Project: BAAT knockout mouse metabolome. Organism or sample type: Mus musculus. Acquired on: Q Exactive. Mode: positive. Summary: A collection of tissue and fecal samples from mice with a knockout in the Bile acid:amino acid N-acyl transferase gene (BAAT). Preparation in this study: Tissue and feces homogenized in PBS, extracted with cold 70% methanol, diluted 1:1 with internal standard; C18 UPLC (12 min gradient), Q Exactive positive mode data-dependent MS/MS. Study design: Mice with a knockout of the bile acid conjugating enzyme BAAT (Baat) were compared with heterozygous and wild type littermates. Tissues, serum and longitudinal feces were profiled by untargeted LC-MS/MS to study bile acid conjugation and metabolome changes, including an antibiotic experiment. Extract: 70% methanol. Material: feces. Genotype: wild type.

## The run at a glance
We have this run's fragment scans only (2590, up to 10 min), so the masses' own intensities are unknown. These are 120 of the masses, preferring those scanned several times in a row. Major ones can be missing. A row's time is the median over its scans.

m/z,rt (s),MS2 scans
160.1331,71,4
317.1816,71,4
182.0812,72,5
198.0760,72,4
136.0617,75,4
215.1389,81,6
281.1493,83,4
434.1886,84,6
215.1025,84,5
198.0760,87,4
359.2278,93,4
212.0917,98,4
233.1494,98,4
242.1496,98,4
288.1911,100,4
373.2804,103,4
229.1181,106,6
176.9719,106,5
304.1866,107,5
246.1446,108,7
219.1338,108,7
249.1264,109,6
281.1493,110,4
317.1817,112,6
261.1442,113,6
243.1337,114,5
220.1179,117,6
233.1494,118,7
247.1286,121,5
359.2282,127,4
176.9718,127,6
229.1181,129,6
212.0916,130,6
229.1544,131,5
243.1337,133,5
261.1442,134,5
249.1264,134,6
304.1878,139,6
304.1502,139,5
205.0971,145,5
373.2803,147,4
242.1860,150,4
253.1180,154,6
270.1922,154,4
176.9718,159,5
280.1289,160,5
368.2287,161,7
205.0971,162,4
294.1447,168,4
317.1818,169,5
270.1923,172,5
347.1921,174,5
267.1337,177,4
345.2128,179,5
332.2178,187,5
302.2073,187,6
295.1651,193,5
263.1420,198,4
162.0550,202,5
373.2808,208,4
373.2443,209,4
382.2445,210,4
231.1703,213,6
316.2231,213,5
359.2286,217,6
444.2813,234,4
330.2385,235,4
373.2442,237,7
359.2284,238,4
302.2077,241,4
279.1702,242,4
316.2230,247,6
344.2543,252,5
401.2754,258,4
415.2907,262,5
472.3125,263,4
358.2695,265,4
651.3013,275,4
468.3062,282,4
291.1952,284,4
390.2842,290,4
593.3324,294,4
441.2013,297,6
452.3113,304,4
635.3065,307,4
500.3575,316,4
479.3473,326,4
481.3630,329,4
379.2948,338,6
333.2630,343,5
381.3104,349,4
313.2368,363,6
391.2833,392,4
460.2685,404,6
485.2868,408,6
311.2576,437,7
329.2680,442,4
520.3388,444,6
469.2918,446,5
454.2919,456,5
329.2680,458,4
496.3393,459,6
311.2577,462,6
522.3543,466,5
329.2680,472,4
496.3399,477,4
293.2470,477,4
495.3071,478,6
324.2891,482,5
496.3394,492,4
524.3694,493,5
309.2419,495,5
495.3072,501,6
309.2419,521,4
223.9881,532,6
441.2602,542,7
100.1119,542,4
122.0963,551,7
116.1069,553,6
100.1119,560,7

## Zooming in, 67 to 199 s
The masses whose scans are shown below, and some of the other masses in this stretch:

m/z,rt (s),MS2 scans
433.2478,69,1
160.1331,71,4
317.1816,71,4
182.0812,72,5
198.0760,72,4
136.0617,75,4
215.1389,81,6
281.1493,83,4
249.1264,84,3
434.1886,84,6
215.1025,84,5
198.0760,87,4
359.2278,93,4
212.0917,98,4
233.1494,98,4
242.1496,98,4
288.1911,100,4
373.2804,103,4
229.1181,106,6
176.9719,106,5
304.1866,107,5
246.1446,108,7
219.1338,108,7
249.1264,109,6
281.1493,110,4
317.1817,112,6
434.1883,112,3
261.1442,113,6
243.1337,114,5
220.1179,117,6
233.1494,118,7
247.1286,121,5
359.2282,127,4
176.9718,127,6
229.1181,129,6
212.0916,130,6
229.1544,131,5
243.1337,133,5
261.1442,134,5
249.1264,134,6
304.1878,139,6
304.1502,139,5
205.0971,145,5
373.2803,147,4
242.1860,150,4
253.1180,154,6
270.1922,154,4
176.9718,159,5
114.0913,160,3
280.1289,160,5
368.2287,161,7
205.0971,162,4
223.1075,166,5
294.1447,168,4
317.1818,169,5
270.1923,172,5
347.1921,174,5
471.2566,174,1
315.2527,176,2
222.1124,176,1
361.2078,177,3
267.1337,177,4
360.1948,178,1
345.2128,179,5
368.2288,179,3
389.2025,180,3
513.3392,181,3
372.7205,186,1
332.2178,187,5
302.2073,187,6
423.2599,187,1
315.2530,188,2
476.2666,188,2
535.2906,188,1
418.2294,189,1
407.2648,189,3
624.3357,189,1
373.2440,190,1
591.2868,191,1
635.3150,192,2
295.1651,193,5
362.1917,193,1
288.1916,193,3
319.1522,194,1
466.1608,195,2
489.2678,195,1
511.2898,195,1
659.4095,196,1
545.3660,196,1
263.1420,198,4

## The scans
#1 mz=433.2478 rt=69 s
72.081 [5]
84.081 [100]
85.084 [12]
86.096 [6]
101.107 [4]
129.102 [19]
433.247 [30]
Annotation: Small ions: 129.102 C6H13N2O+, 86.096 C5H12N+, 84.081 C5H10N+, 72.081 C4H10N+. Commonly read as 84.081 (lysine or pipecolate immonium), though other structures fit. Candidate ion formulas, none certain: C27H33N2O3+ 0.43; C19H37N4O5S+ 0.09.

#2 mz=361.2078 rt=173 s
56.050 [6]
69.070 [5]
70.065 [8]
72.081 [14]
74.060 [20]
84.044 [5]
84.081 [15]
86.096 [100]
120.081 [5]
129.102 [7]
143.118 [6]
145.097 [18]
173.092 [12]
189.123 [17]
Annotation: C15H29N4O6+; most likely C15H28N4O6 as [M+H]+. No structure assigned. Likely class: Polypeptides.
Annotated peaks: m/z 189.123 C8H17N2O3+; m/z 173.092 C7H13N2O3+; m/z 145.097 C6H13N2O2+; m/z 143.118 C7H15N2O+; m/z 129.102 C6H13N2O+; m/z 120.081 C8H10N+; m/z 86.096 C5H12N+; m/z 84.081 C5H10N+; m/z 84.044 C4H6NO+; m/z 74.060 C3H8NO+; m/z 72.081 C4H10N+; m/z 70.065 C4H8N+; m/z 69.070 C5H9+; m/z 56.050 C3H6N+

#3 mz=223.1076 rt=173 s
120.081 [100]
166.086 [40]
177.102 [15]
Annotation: C11H14N2O3, seen as [M+H]+. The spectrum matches Glycyl-L-phenylalanine, NCC(=O)NC(Cc1ccccc1)C(=O)O (MSI level 2).
Annotated peaks: m/z 177.102 C10H13N2O+; m/z 166.086 C9H12NO2+ (piece *NC(Cc1ccccc1)C(=O)O); m/z 120.081 C8H10N+ phenylalanine immonium

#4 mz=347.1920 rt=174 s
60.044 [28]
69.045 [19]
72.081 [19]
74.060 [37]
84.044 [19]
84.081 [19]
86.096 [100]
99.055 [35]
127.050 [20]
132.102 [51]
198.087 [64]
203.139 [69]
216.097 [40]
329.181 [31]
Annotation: C14H27N4O6+; most likely C14H26N4O6 as [M+H]+. No structure assigned.
Annotated peaks: m/z 329.181 C14H25N4O5+; m/z 216.097 C8H14N3O4+; m/z 203.139 C9H19N2O3+; m/z 198.087 C8H12N3O3+; m/z 132.102 C6H14NO2+; m/z 127.050 C5H7N2O2+; m/z 99.055 C4H7N2O+; m/z 86.096 C5H12N+; m/z 84.081 C5H10N+; m/z 84.044 C4H6NO+; m/z 74.060 C3H8NO+; m/z 72.081 C4H10N+; m/z 69.045 C3H5N2+; m/z 60.044 C2H6NO+

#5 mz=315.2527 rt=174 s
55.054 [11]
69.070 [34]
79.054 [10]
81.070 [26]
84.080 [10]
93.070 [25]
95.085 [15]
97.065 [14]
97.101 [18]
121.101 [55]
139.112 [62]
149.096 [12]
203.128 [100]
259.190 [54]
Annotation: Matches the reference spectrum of Dibutyl sebacate. Formula C18H34O4, ion [M+H]+, structure CCCCOC(=O)CCCCCCCCC(=O)OCCCC. Belongs to Lipids and lipid-like molecules > Fatty Acyls.
Annotated peaks: m/z 259.190 C14H27O4+ (piece *OC(=O)CCCCCCCCC(=O)OCCCC); m/z 203.128 C10H19O4+; m/z 149.096 C10H13O+; m/z 139.112 C9H15O+; m/z 121.101 C9H13+; m/z 97.101 C7H13+; m/z 97.065 C6H9O+; m/z 95.085 C7H11+; m/z 93.070 C7H9+; m/z 81.070 C6H9+; m/z 79.054 C6H7+; m/z 69.070 C5H9+; m/z 55.054 C4H7+

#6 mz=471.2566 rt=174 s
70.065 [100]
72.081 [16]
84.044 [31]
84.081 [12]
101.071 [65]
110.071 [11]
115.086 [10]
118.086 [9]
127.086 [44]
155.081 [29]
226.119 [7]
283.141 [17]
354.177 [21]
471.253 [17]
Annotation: C20H35N6O7+; most likely C20H34N6O7 as [M+H]+. No structure assigned.
Annotated peaks: m/z 471.253 C20H35N6O7+ (precursor); m/z 354.177 C15H24N5O5+; m/z 283.141 C12H19N4O4+; m/z 226.119 C10H16N3O3+; m/z 155.081 C7H11N2O2+; m/z 127.086 C6H11N2O+; m/z 118.086 C5H12NO2+; m/z 115.086 C5H11N2O+; m/z 110.071 C5H8N3+; m/z 101.071 C4H9N2O+; m/z 84.081 C5H10N+; m/z 84.044 C4H6NO+; m/z 72.081 C4H10N+; m/z 70.065 C4H8N+
Candidates for C20H34N6O7 [M+H]+, with the chance of each: CC(NC(=O)C(CCC(N)=O)NC(=O)C1CCCN1C(=O)CN)C(=O)NC(C(=O)O)C(C)C (in silico), p=12%; other, p=88%

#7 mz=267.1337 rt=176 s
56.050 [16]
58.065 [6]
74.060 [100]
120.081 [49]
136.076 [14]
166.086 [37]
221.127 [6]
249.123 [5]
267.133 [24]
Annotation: [M+H]+ of H-Thr-Phe-OH (C13H18N2O4); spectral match. CC(O)C(N)C(=O)NC(Cc1ccccc1)C(=O)O.
Annotated peaks: m/z 267.133 C13H19N2O4+ (precursor); m/z 249.123 C13H17N2O3+; m/z 221.127 C12H17N2O2+; m/z 166.086 C9H12NO2+ (piece *NC(Cc1ccccc1)C(=O)O); m/z 136.076 C8H10NO+; m/z 120.081 C8H10N+ phenylalanine immonium; m/z 74.060 C3H8NO+; m/z 58.065 C3H8N+; m/z 56.050 C3H6N+

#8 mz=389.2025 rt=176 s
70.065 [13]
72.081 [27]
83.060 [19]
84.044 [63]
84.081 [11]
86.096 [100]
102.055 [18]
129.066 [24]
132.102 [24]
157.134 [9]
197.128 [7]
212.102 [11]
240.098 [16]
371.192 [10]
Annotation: C16H29N4O7+; most likely C16H28N4O7 as [M+H]+. No structure assigned. Likely class: Carboxylic acids and derivatives.
Annotated peaks: m/z 371.192 C16H27N4O6+; m/z 240.098 C10H14N3O4+; m/z 212.102 C9H14N3O3+; m/z 197.128 C10H17N2O2+; m/z 157.134 C8H17N2O+; m/z 132.102 C6H14NO2+; m/z 129.066 C5H9N2O2+; m/z 102.055 C4H8NO2+; m/z 86.096 C5H12N+; m/z 84.081 C5H10N+; m/z 84.044 C4H6NO+; m/z 83.060 C4H7N2+; m/z 72.081 C4H10N+; m/z 70.065 C4H8N+
Candidates for C16H28N4O7 [M+H]+, with the chance of each: Gln-Glu-Leu, CC(C)CC(NC(=O)C(CCC(=O)O)NC(=O)C(N)CCC(N)=O)C(=O)O, p=34%; Gln-Glu-Ile, CCC(C)C(NC(=O)C(CCC(=O)O)NC(=O)C(N)CCC(N)=O)C(=O)O, p=9%; Glu-Gln-Leu, CC(C)CC(NC(=O)C(CCC(N)=O)NC(=O)C(N)CCC(=O)O)C(=O)O, p=8%; other, p=49%

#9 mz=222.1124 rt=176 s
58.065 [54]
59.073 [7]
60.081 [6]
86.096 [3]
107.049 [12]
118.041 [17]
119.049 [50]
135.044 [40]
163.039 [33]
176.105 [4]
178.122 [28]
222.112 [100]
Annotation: Ion formula C12H16NO3+; adduct and structure open.
Annotated peaks: m/z 222.112 C12H16NO3+ (precursor); m/z 178.122 C11H16NO+; m/z 163.039 C9H7O3+; m/z 135.044 C8H7O2+; m/z 119.049 C8H7O+; m/z 118.041 C8H6O+•; m/z 107.049 C7H7O+; m/z 86.096 C5H12N+; m/z 60.081 C3H10N+; m/z 58.065 C3H8N+

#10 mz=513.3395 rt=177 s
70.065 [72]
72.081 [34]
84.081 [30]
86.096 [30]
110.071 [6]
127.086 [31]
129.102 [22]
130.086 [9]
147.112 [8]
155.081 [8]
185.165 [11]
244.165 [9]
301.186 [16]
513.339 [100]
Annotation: C24H45N6O6+; most likely C24H44N6O6 as [M+H]+. No structure assigned. Likely class: Polypeptides.
Annotated peaks: m/z 513.339 C24H45N6O6+ (precursor); m/z 301.186 C13H25N4O4+; m/z 244.165 C11H22N3O3+; m/z 185.165 C10H21N2O+; m/z 155.081 C7H11N2O2+; m/z 147.112 C6H15N2O2+; m/z 130.086 C6H12NO2+; m/z 129.102 C6H13N2O+; m/z 127.086 C6H11N2O+; m/z 110.071 C5H8N3+; m/z 86.096 C5H12N+; m/z 84.081 C5H10N+; m/z 72.081 C4H10N+; m/z 70.065 C4H8N+

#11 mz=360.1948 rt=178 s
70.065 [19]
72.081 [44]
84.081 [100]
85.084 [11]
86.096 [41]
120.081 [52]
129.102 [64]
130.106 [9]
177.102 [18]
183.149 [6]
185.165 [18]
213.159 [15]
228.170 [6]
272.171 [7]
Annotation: Best ion formula, uncertain: C16H30N3O4S+.
Annotated peaks: m/z 228.170 C11H22N3O2+; m/z 213.159 C11H21N2O2+; m/z 185.165 C10H21N2O+; m/z 183.149 C10H19N2O+; m/z 177.102 C10H13N2O+; m/z 129.102 C6H13N2O+; m/z 120.081 C8H10N+; m/z 86.096 C5H12N+; m/z 84.081 C5H10N+; m/z 72.081 C4H10N+; m/z 70.065 C4H8N+

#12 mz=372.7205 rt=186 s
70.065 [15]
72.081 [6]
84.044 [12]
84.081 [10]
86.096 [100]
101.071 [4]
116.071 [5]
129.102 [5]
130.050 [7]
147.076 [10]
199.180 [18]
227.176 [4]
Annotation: Small ions: 147.076 C5H11N2O3+, 130.050 C5H8NO3+, 86.096 C5H12N+, 84.081 C5H10N+, 84.044 C4H6NO+, 72.081 C4H10N+, 70.065 C4H8N+. Commonly read as 86.096 (leucine or isoleucine immonium), 70.065 (proline immonium), though other structures fit.

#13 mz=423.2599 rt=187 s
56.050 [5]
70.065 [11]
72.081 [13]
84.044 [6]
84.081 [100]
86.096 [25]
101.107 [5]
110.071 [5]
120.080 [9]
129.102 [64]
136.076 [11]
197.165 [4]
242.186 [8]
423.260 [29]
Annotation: C21H35N4O5+; most likely C21H34N4O5 as [M+H]+. No structure assigned. Likely class: Polypeptides.
Annotated peaks: m/z 423.260 C21H35N4O5+ (precursor); m/z 242.186 C12H24N3O2+; m/z 197.165 C11H21N2O+; m/z 136.076 C8H10NO+; m/z 129.102 C6H13N2O+; m/z 120.080 C8H10N+; m/z 110.071 C5H8N3+; m/z 101.107 C5H13N2+; m/z 86.096 C5H12N+; m/z 84.081 C5H10N+; m/z 84.044 C4H6NO+; m/z 72.081 C4H10N+; m/z 70.065 C4H8N+; m/z 56.050 C3H6N+

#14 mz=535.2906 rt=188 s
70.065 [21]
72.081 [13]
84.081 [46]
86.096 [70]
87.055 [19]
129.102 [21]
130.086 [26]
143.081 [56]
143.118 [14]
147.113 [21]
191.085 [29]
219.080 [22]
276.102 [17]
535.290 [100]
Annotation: Small ions: 147.113 C6H15N2O2+, 143.118 C7H15N2O+, 143.081 C6H11N2O2+, 130.086 C6H12NO2+, 129.102 C6H13N2O+, 87.055 C3H7N2O+, 86.096 C5H12N+, 84.081 C5H10N+, 72.081 C4H10N+, 70.065 C4H8N+. Commonly read as 86.096 (leucine or isoleucine immonium), 84.081 (lysine or pipecolate immonium), 70.065 (proline immonium), though other structures fit. Candidate ion formulas, none certain: C30H39N4O5+ 0.12.

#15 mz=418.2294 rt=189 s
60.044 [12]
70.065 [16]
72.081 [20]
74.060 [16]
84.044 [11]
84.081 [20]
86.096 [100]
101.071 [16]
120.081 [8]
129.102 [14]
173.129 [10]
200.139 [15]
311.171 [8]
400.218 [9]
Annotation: C17H32N5O7+; most likely C17H31N5O7 as [M+H]+. No structure assigned.
Annotated peaks: m/z 400.218 C17H30N5O6+; m/z 311.171 C14H23N4O4+; m/z 200.139 C9H18N3O2+; m/z 173.129 C8H17N2O2+; m/z 129.102 C6H13N2O+; m/z 120.081 C8H10N+; m/z 101.071 C4H9N2O+; m/z 86.096 C5H12N+; m/z 84.081 C5H10N+; m/z 84.044 C4H6NO+; m/z 74.060 C3H8NO+; m/z 72.081 C4H10N+; m/z 70.065 C4H8N+; m/z 60.044 C2H6NO+

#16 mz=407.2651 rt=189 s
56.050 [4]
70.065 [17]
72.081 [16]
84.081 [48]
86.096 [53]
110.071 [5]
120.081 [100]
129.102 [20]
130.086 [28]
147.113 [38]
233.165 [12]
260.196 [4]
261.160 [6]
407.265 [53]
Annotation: C21H35N4O4+; most likely C21H34N4O4 as [M+H]+. No structure assigned. Likely class: Polypeptides.
Annotated peaks: m/z 407.265 C21H35N4O4+ (precursor); m/z 261.160 C15H21N2O2+; m/z 260.196 C12H26N3O3+; m/z 233.165 C14H21N2O+; m/z 147.113 C6H15N2O2+; m/z 130.086 C6H12NO2+; m/z 129.102 C6H13N2O+; m/z 120.081 C8H10N+; m/z 110.071 C5H8N3+; m/z 86.096 C5H12N+; m/z 84.081 C5H10N+; m/z 72.081 C4H10N+; m/z 70.065 C4H8N+; m/z 56.050 C3H6N+
Candidates for C21H34N4O4 [M+H]+, with the chance of each: phenylalanylleucyllysine, CC(C)CC(NC(=O)C(N)Cc1ccccc1)C(=O)NC(CCCCN)C(=O)O, p=19%; FIK, CCC(C)C(NC(=O)C(N)Cc1ccccc1)C(=O)NC(CCCCN)C(=O)O, p=13%; leucylphenylalanyllysine, CC(C)CC(N)C(=O)NC(Cc1ccccc1)C(=O)NC(CCCCN)C(=O)O, p=3%; other, p=65%

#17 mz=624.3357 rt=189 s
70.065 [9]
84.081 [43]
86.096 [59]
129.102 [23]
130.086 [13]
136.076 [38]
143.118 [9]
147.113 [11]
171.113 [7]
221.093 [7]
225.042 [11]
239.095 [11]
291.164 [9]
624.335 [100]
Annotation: Small ions: 171.113 C8H15N2O2+, 147.113 C6H15N2O2+, 143.118 C7H15N2O+, 136.076 C8H10NO+, 130.086 C6H12NO2+, 129.102 C6H13N2O+, 86.096 C5H12N+, 84.081 C5H10N+, 70.065 C4H8N+. Commonly read as 136.076 (tyrosine immonium), 86.096 (leucine or isoleucine immonium), 84.081 (lysine or pipecolate immonium), though other structures fit.

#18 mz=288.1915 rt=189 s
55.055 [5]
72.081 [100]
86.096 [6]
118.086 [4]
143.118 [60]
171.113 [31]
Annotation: Likely Ala-Val-Val, CC(N)C(=O)NC(C(=O)NC(C(=O)O)C(C)C)C(C)C or a close isomer (C13H25N3O4, [M+H]+). Likely class: Polypeptides.
Annotated peaks: m/z 171.113 C8H15N2O2+; m/z 143.118 C7H15N2O+; m/z 118.086 C5H12NO2+; m/z 86.096 C5H12N+; m/z 72.081 C4H10N+; m/z 55.055 C4H7+

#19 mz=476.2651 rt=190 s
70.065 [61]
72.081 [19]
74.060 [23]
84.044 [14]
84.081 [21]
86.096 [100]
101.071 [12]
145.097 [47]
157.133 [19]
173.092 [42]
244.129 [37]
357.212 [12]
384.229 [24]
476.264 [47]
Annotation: Small ions: 173.092 C7H13N2O3+, 157.133 C8H17N2O+, 145.097 C6H13N2O2+, 101.071 C4H9N2O+, 86.096 C5H12N+, 84.081 C5H10N+, 84.044 C4H6NO+, 74.060 C3H8NO+, 72.081 C4H10N+, 70.065 C4H8N+. Commonly read as 86.096 (leucine or isoleucine immonium), 84.081 (lysine or pipecolate immonium), 70.065 (proline immonium), though other structures fit.

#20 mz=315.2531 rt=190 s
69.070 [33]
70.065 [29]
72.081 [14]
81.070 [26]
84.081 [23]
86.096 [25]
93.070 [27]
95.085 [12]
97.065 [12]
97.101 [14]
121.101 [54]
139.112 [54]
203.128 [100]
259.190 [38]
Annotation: Mass differences fit C4H8 to 259.190. Small ions: 139.112 C9H15O+, 97.101 C7H13+, 97.065 C6H9O+, 95.085 C7H11+, 93.070 C7H9+, 86.096 C5H12N+, 84.081 C5H10N+, 81.070 C6H9+, 72.081 C4H10N+, 70.065 C4H8N+, 69.070 C5H9+. Commonly read as 86.096 (leucine or isoleucine immonium), 84.081 (lysine or pipecolate immonium), 70.065 (proline immonium), though other structures fit.

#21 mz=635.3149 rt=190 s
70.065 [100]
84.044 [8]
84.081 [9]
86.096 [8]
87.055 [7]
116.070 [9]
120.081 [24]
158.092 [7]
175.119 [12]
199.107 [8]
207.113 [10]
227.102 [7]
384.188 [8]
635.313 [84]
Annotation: Small ions: 158.092 C6H12N3O2+, 120.081 C8H10N+, 116.070 C5H10NO2+, 87.055 C3H7N2O+, 86.096 C5H12N+, 84.081 C5H10N+, 84.044 C4H6NO+, 70.065 C4H8N+. Commonly read as 120.081 (phenylalanine immonium), 70.065 (proline immonium), though other structures fit.

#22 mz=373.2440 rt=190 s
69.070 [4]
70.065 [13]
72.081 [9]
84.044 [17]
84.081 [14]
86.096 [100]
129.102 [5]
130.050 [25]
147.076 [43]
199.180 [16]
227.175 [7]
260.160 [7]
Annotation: Tentatively Ile-Ile-Gln, CCC(C)C(N)C(=O)NC(C(=O)NC(CCC(N)=O)C(=O)O)C(C)CC or a related isomer (C17H32N4O5, [M+H]+). Likely class: Polypeptides.
Annotated peaks: m/z 260.160 C11H22N3O4+; m/z 227.175 C12H23N2O2+; m/z 199.180 C11H23N2O+; m/z 147.076 C5H11N2O3+; m/z 130.050 C5H8NO3+; m/z 129.102 C6H13N2O+; m/z 86.096 C5H12N+; m/z 84.081 C5H10N+; m/z 84.044 C4H6NO+; m/z 72.081 C4H10N+; m/z 70.065 C4H8N+; m/z 69.070 C5H9+
Candidates for C17H32N4O5 [M+H]+, with the chance of each: Ile-Ile-Gln, CCC(C)C(N)C(=O)NC(C(=O)NC(CCC(N)=O)C(=O)O)C(C)CC, p=17%; Ile-Leu-Gln, CCC(C)C(N)C(=O)NC(CC(C)C)C(=O)NC(CCC(N)=O)C(=O)O, p=5%; Leu-Ile-Gln, CCC(C)C(NC(=O)C(N)CC(C)C)C(=O)NC(CCC(N)=O)C(=O)O, p=4%; Leu-Leu-Gln, CC(C)CC(N)C(=O)NC(CC(C)C)C(=O)NC(CCC(N)=O)C(=O)O, p=4%; other, p=70%

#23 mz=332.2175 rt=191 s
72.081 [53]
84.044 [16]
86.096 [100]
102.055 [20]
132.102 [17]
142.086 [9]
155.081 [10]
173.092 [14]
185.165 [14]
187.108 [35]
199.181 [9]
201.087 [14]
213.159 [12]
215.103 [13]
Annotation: C15H30N3O5+; most likely C15H29N3O5 as [M+H]+. No structure assigned. Likely class: Polypeptides.
Annotated peaks: m/z 215.103 C9H15N2O4+; m/z 213.159 C11H21N2O2+; m/z 201.087 C8H13N2O4+; m/z 199.181 C11H23N2O+; m/z 187.108 C8H15N2O3+; m/z 185.165 C10H21N2O+; m/z 173.092 C7H13N2O3+; m/z 155.081 C7H11N2O2+; m/z 142.086 C7H12NO2+; m/z 132.102 C6H14NO2+; m/z 102.055 C4H8NO2+; m/z 86.096 C5H12N+; m/z 84.044 C4H6NO+; m/z 72.081 C4H10N+
Candidates for C15H29N3O5 [M+H]+, with the chance of each: Ile-Ile-Ser, CCC(C)C(N)C(=O)NC(C(=O)NC(CO)C(=O)O)C(C)CC, p=9%; Ile-Leu-Ser, CCC(C)C(N)C(=O)NC(CC(C)C)C(=O)NC(CO)C(=O)O, p=8%; Leu-Ile-Ser, CCC(C)C(NC(=O)C(N)CC(C)C)C(=O)NC(CO)C(=O)O, p=7%; Leu-Leu-Ser, CC(C)CC(N)C(=O)NC(CC(C)C)C(=O)NC(CO)C(=O)O, p=5%; other, p=71%

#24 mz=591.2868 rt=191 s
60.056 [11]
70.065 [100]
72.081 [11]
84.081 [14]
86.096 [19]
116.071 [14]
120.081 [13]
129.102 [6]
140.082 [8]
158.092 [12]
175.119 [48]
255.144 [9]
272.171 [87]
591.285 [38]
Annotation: Small ions: 158.092 C6H12N3O2+, 140.082 C6H10N3O+, 129.102 C6H13N2O+, 120.081 C8H10N+, 116.071 C5H10NO2+, 86.096 C5H12N+, 84.081 C5H10N+, 72.081 C4H10N+, 70.065 C4H8N+. Commonly read as 86.096 (leucine or isoleucine immonium), 70.065 (proline immonium), though other structures fit.

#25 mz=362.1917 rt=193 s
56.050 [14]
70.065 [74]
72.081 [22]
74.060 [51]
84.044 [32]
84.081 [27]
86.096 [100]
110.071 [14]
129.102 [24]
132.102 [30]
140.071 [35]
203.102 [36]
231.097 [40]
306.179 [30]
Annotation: C15H28N3O7+; most likely C15H27N3O7 as [M+H]+. No structure assigned. Likely class: Polypeptides.
Annotated peaks: m/z 231.097 C9H15N2O5+; m/z 203.102 C8H15N2O4+; m/z 140.071 C7H10NO2+; m/z 132.102 C6H14NO2+; m/z 129.102 C6H13N2O+; m/z 110.071 C5H8N3+; m/z 86.096 C5H12N+; m/z 84.081 C5H10N+; m/z 84.044 C4H6NO+; m/z 74.060 C3H8NO+; m/z 72.081 C4H10N+; m/z 70.065 C4H8N+; m/z 56.050 C3H6N+
Candidates for C15H27N3O7 [M+H]+, with the chance of each: Thr-Glu-Leu, CC(C)CC(NC(=O)C(CCC(=O)O)NC(=O)C(N)C(C)O)C(=O)O, p=25%; Thr-Glu-Ile, CCC(C)C(NC(=O)C(CCC(=O)O)NC(=O)C(N)C(C)O)C(=O)O, p=9%; other, p=66%

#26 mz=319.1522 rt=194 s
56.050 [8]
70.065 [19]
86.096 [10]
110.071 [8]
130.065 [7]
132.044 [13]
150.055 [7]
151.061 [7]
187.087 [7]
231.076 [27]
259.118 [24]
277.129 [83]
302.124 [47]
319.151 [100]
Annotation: Best ion formula, uncertain: C14H19N6O3+. This scan alone may not settle the call.
Annotated peaks: m/z 319.151 C14H19N6O3+ (precursor); m/z 302.124 C14H16N5O3+; m/z 277.129 C13H17N4O3+; m/z 259.118 C13H15N4O2+; m/z 231.076 C12H11N2O3+; m/z 187.087 C11H11N2O+; m/z 151.061 C6H7N4O+; m/z 150.055 C8H8NO2+; m/z 132.044 C8H6NO+; m/z 130.065 C9H8N+; m/z 110.071 C5H8N3+; m/z 86.096 C5H12N+; m/z 70.065 C4H8N+; m/z 56.050 C3H6N+

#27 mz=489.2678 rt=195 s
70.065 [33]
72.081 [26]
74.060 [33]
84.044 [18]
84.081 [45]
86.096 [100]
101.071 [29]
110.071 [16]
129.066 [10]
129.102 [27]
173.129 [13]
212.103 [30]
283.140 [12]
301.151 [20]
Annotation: Small ions: 129.102 C6H13N2O+, 129.066 C5H9N2O2+, 110.071 C5H8N3+, 101.071 C4H9N2O+, 86.096 C5H12N+, 84.081 C5H10N+, 84.044 C4H6NO+, 74.060 C3H8NO+, 72.081 C4H10N+, 70.065 C4H8N+. Commonly read as 110.071 (histidine immonium), 86.096 (leucine or isoleucine immonium), 84.081 (lysine or pipecolate immonium), though other structures fit. Candidate ion formulas, none certain: C23H38N4NaO6+ 0.08.

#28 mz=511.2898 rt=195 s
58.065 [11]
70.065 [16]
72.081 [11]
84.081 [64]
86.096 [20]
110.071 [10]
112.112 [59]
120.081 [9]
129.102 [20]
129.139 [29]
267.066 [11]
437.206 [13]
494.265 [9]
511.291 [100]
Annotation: Best ion formula, uncertain: C28H39N4O5+. Another ion of the same compound would help confirm this.
Annotated peaks: m/z 511.291 C28H39N4O5+ (precursor); m/z 494.265 C28H36N3O5+; m/z 437.206 C25H29N2O5+; m/z 129.139 C7H17N2+; m/z 129.102 C6H13N2O+; m/z 120.081 C8H10N+; m/z 112.112 C7H14N+; m/z 110.071 C5H8N3+; m/z 86.096 C5H12N+; m/z 84.081 C5H10N+; m/z 72.081 C4H10N+; m/z 70.065 C4H8N+; m/z 58.065 C3H8N+

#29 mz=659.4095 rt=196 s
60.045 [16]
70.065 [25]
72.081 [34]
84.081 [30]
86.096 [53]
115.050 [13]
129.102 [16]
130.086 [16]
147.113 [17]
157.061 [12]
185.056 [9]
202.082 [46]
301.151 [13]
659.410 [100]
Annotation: Small ions: 157.061 C6H9N2O3+, 147.113 C6H15N2O2+, 130.086 C6H12NO2+, 129.102 C6H13N2O+, 115.050 C4H7N2O2+, 86.096 C5H12N+, 84.081 C5H10N+, 72.081 C4H10N+, 70.065 C4H8N+, 60.045 C2H6NO+. Commonly read as 86.096 (leucine or isoleucine immonium), 84.081 (lysine or pipecolate immonium), 70.065 (proline immonium), though other structures fit.

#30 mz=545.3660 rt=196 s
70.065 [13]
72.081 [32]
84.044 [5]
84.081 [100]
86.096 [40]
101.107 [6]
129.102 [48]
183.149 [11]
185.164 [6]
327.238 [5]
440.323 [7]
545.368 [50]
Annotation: C25H49N6O7+; most likely C25H48N6O7 as [M+H]+. No structure assigned.
Annotated peaks: m/z 545.368 C25H49N6O7+ (precursor); m/z 440.323 C22H42N5O4+; m/z 327.238 C16H31N4O3+; m/z 185.164 C10H21N2O+; m/z 183.149 C10H19N2O+; m/z 129.102 C6H13N2O+; m/z 101.107 C5H13N2+; m/z 86.096 C5H12N+; m/z 84.081 C5H10N+; m/z 84.044 C4H6NO+; m/z 72.081 C4H10N+; m/z 70.065 C4H8N+
Candidates for C25H48N6O7 [M+H]+, with the chance of each: CCC(C)C(NC(=O)C(NC(=O)C(NC(=O)C(N)CCCCN)C(C)C)C(C)C)C(=O)NC(CO)C(=O)O (in silico), p=9%; CC(C)CC(NC(=O)C(NC(=O)C(NC(=O)C(N)CCCCN)C(C)C)C(C)C)C(=O)NC(CO)C(=O)O (in silico), p=3%; other, p=88%

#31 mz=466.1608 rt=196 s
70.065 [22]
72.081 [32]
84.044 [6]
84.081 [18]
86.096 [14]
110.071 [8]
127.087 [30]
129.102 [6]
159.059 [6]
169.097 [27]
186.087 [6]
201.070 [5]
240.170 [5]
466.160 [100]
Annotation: Candidate ion formulas, none certain: C24H24N3O7+ 0.60. If right, neutral C24H23N3O7, [M+H]+. Under C24H24N3O7+: fragments: 201.070 C16H9+, 186.087 C7H12N3O3+, 169.097 C8H13N2O2+, 129.102 C6H13N2O+, 127.087 C6H11N2O+, 110.071 C5H8N3+, 86.096 C5H12N+, 84.081 C5H10N+, 84.044 C4H6NO+, 72.081 C4H10N+, 70.065 C4H8N+.

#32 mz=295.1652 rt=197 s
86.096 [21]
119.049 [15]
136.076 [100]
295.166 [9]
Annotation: Likely Ile-Tyr, CCC(C)C(N)C(=O)NC(Cc1ccc(O)cc1)C(=O)O or a close isomer (C15H22N2O4, [M+H]+).
Annotated peaks: m/z 295.166 C15H23N2O4+ (precursor); m/z 136.076 C8H10NO+; m/z 119.049 C8H7O+; m/z 86.096 C5H12N+

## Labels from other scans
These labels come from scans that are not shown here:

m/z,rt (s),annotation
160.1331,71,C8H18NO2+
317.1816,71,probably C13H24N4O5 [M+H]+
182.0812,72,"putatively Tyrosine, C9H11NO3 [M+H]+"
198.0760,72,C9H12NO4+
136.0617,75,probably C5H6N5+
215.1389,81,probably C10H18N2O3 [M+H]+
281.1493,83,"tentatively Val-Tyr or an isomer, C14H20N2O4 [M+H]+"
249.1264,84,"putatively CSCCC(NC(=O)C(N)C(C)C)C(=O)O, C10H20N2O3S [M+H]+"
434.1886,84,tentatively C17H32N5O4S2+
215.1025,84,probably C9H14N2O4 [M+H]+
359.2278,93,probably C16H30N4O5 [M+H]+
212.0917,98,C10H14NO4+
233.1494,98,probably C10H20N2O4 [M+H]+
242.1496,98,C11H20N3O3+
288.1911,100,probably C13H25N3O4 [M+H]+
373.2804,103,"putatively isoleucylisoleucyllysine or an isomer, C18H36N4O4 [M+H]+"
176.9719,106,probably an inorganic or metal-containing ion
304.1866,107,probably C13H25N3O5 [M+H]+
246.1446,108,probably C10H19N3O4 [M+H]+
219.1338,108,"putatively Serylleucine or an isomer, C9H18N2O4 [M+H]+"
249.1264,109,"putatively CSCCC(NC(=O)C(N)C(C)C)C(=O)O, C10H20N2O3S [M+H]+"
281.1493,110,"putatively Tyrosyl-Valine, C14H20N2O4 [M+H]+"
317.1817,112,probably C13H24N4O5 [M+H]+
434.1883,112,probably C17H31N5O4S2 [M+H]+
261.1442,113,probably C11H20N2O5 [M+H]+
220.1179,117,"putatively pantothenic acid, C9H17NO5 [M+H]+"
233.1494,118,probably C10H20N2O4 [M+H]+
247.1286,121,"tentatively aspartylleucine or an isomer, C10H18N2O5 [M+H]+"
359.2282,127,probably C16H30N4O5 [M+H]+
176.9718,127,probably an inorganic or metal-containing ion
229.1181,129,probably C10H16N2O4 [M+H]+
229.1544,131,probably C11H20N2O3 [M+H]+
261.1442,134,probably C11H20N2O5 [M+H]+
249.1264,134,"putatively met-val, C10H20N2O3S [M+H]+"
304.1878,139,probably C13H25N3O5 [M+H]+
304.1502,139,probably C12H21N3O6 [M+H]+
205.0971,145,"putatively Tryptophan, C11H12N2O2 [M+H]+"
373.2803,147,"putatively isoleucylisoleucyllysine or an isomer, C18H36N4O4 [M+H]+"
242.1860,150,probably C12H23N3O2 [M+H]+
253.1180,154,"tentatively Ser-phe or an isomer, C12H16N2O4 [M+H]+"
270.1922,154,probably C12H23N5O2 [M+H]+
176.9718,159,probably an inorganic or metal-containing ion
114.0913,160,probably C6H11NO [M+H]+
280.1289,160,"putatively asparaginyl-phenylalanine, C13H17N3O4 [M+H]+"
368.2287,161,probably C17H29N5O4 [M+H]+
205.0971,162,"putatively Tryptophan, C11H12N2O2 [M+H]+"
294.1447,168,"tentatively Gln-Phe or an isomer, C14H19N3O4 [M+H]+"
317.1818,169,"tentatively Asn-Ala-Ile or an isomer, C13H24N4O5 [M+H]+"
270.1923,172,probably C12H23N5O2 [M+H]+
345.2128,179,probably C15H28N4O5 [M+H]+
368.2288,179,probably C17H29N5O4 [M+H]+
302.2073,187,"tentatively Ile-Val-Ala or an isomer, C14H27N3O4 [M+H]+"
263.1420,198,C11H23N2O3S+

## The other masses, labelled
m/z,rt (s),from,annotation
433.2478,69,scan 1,unknown
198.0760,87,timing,probably [M+H-NH3]+ of the molecule that gives 215.1025 (C9H14N2O4)
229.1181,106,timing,probably [M+H-NH3]+ of the molecule that gives 246.1446 (C10H19N3O4)
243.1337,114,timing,probably [M+H-H2O]+ of the molecule that gives 261.1442 (C11H20N2O5)
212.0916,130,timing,probably [M+H-NH3]+ of the molecule that gives 229.1181 (C10H16N2O4)
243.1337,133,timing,probably [M+H-H2O]+ of the molecule that gives 261.1442 (C11H20N2O5)
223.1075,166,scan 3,"putatively Glycyl-L-phenylalanine, C11H14N2O3 [M+H]+"
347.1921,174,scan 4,probably C14H26N4O6 [M+H]+
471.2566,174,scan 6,probably C20H34N6O7 [M+H]+
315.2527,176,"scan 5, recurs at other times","putatively Dibutyl sebacate, C18H34O4 [M+H]+, usually a lab contaminant (perhaps background, or a peak's tail)"
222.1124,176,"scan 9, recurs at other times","C12H16NO3+ (perhaps background, or a peak's tail)"
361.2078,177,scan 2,probably C15H28N4O6 [M+H]+
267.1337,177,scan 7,"putatively H-Thr-Phe-OH, C13H18N2O4 [M+H]+"
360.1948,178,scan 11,tentatively C16H30N3O4S+
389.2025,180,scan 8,probably C16H28N4O7 [M+H]+
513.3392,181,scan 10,probably C24H44N6O6 [M+H]+
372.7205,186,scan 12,unknown
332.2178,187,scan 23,probably C15H29N3O5 [M+H]+
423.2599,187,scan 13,probably C21H34N4O5 [M+H]+
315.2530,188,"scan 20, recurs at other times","unknown (perhaps background, or a peak's tail)"
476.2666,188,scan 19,unknown
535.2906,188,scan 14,unknown
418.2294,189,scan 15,probably C17H31N5O7 [M+H]+
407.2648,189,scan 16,probably C21H34N4O4 [M+H]+
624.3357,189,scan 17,unknown
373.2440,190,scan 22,"tentatively Ile-Ile-Gln or an isomer, C17H32N4O5 [M+H]+"
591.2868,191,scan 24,unknown
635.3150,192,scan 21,unknown
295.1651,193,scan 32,"likely Ile-Tyr or an isomer, C15H22N2O4 [M+H]+"
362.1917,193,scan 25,probably C15H27N3O7 [M+H]+
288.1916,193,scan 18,"likely Ala-Val-Val or an isomer, C13H25N3O4 [M+H]+"
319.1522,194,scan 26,tentatively C14H19N6O3+
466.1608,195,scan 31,unknown
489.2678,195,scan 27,unknown
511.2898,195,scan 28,tentatively C28H39N4O5+
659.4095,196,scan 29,unknown
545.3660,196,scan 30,probably C25H48N6O7 [M+H]+

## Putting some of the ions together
- At 84 s, 2 masses probably come from one molecule, C9H14N2O4: 215.1025 [M+H]+ and 198.0760 [M+H-NH3]+.
- At 108 s, 2 masses probably come from one molecule, C10H19N3O4: 246.1446 [M+H]+ and 229.1181 [M+H-NH3]+.
- At 113 s, 2 masses probably come from one molecule, C11H20N2O5: 261.1442 [M+H]+ and 243.1337 [M+H-H2O]+.
- At 129 s, 2 masses probably come from one molecule, C10H16N2O4: 229.1181 [M+H]+ and 212.0916 [M+H-NH3]+.
- At 134 s, 2 masses probably come from one molecule, C11H20N2O5: 261.1442 [M+H]+ and 243.1337 [M+H-H2O]+.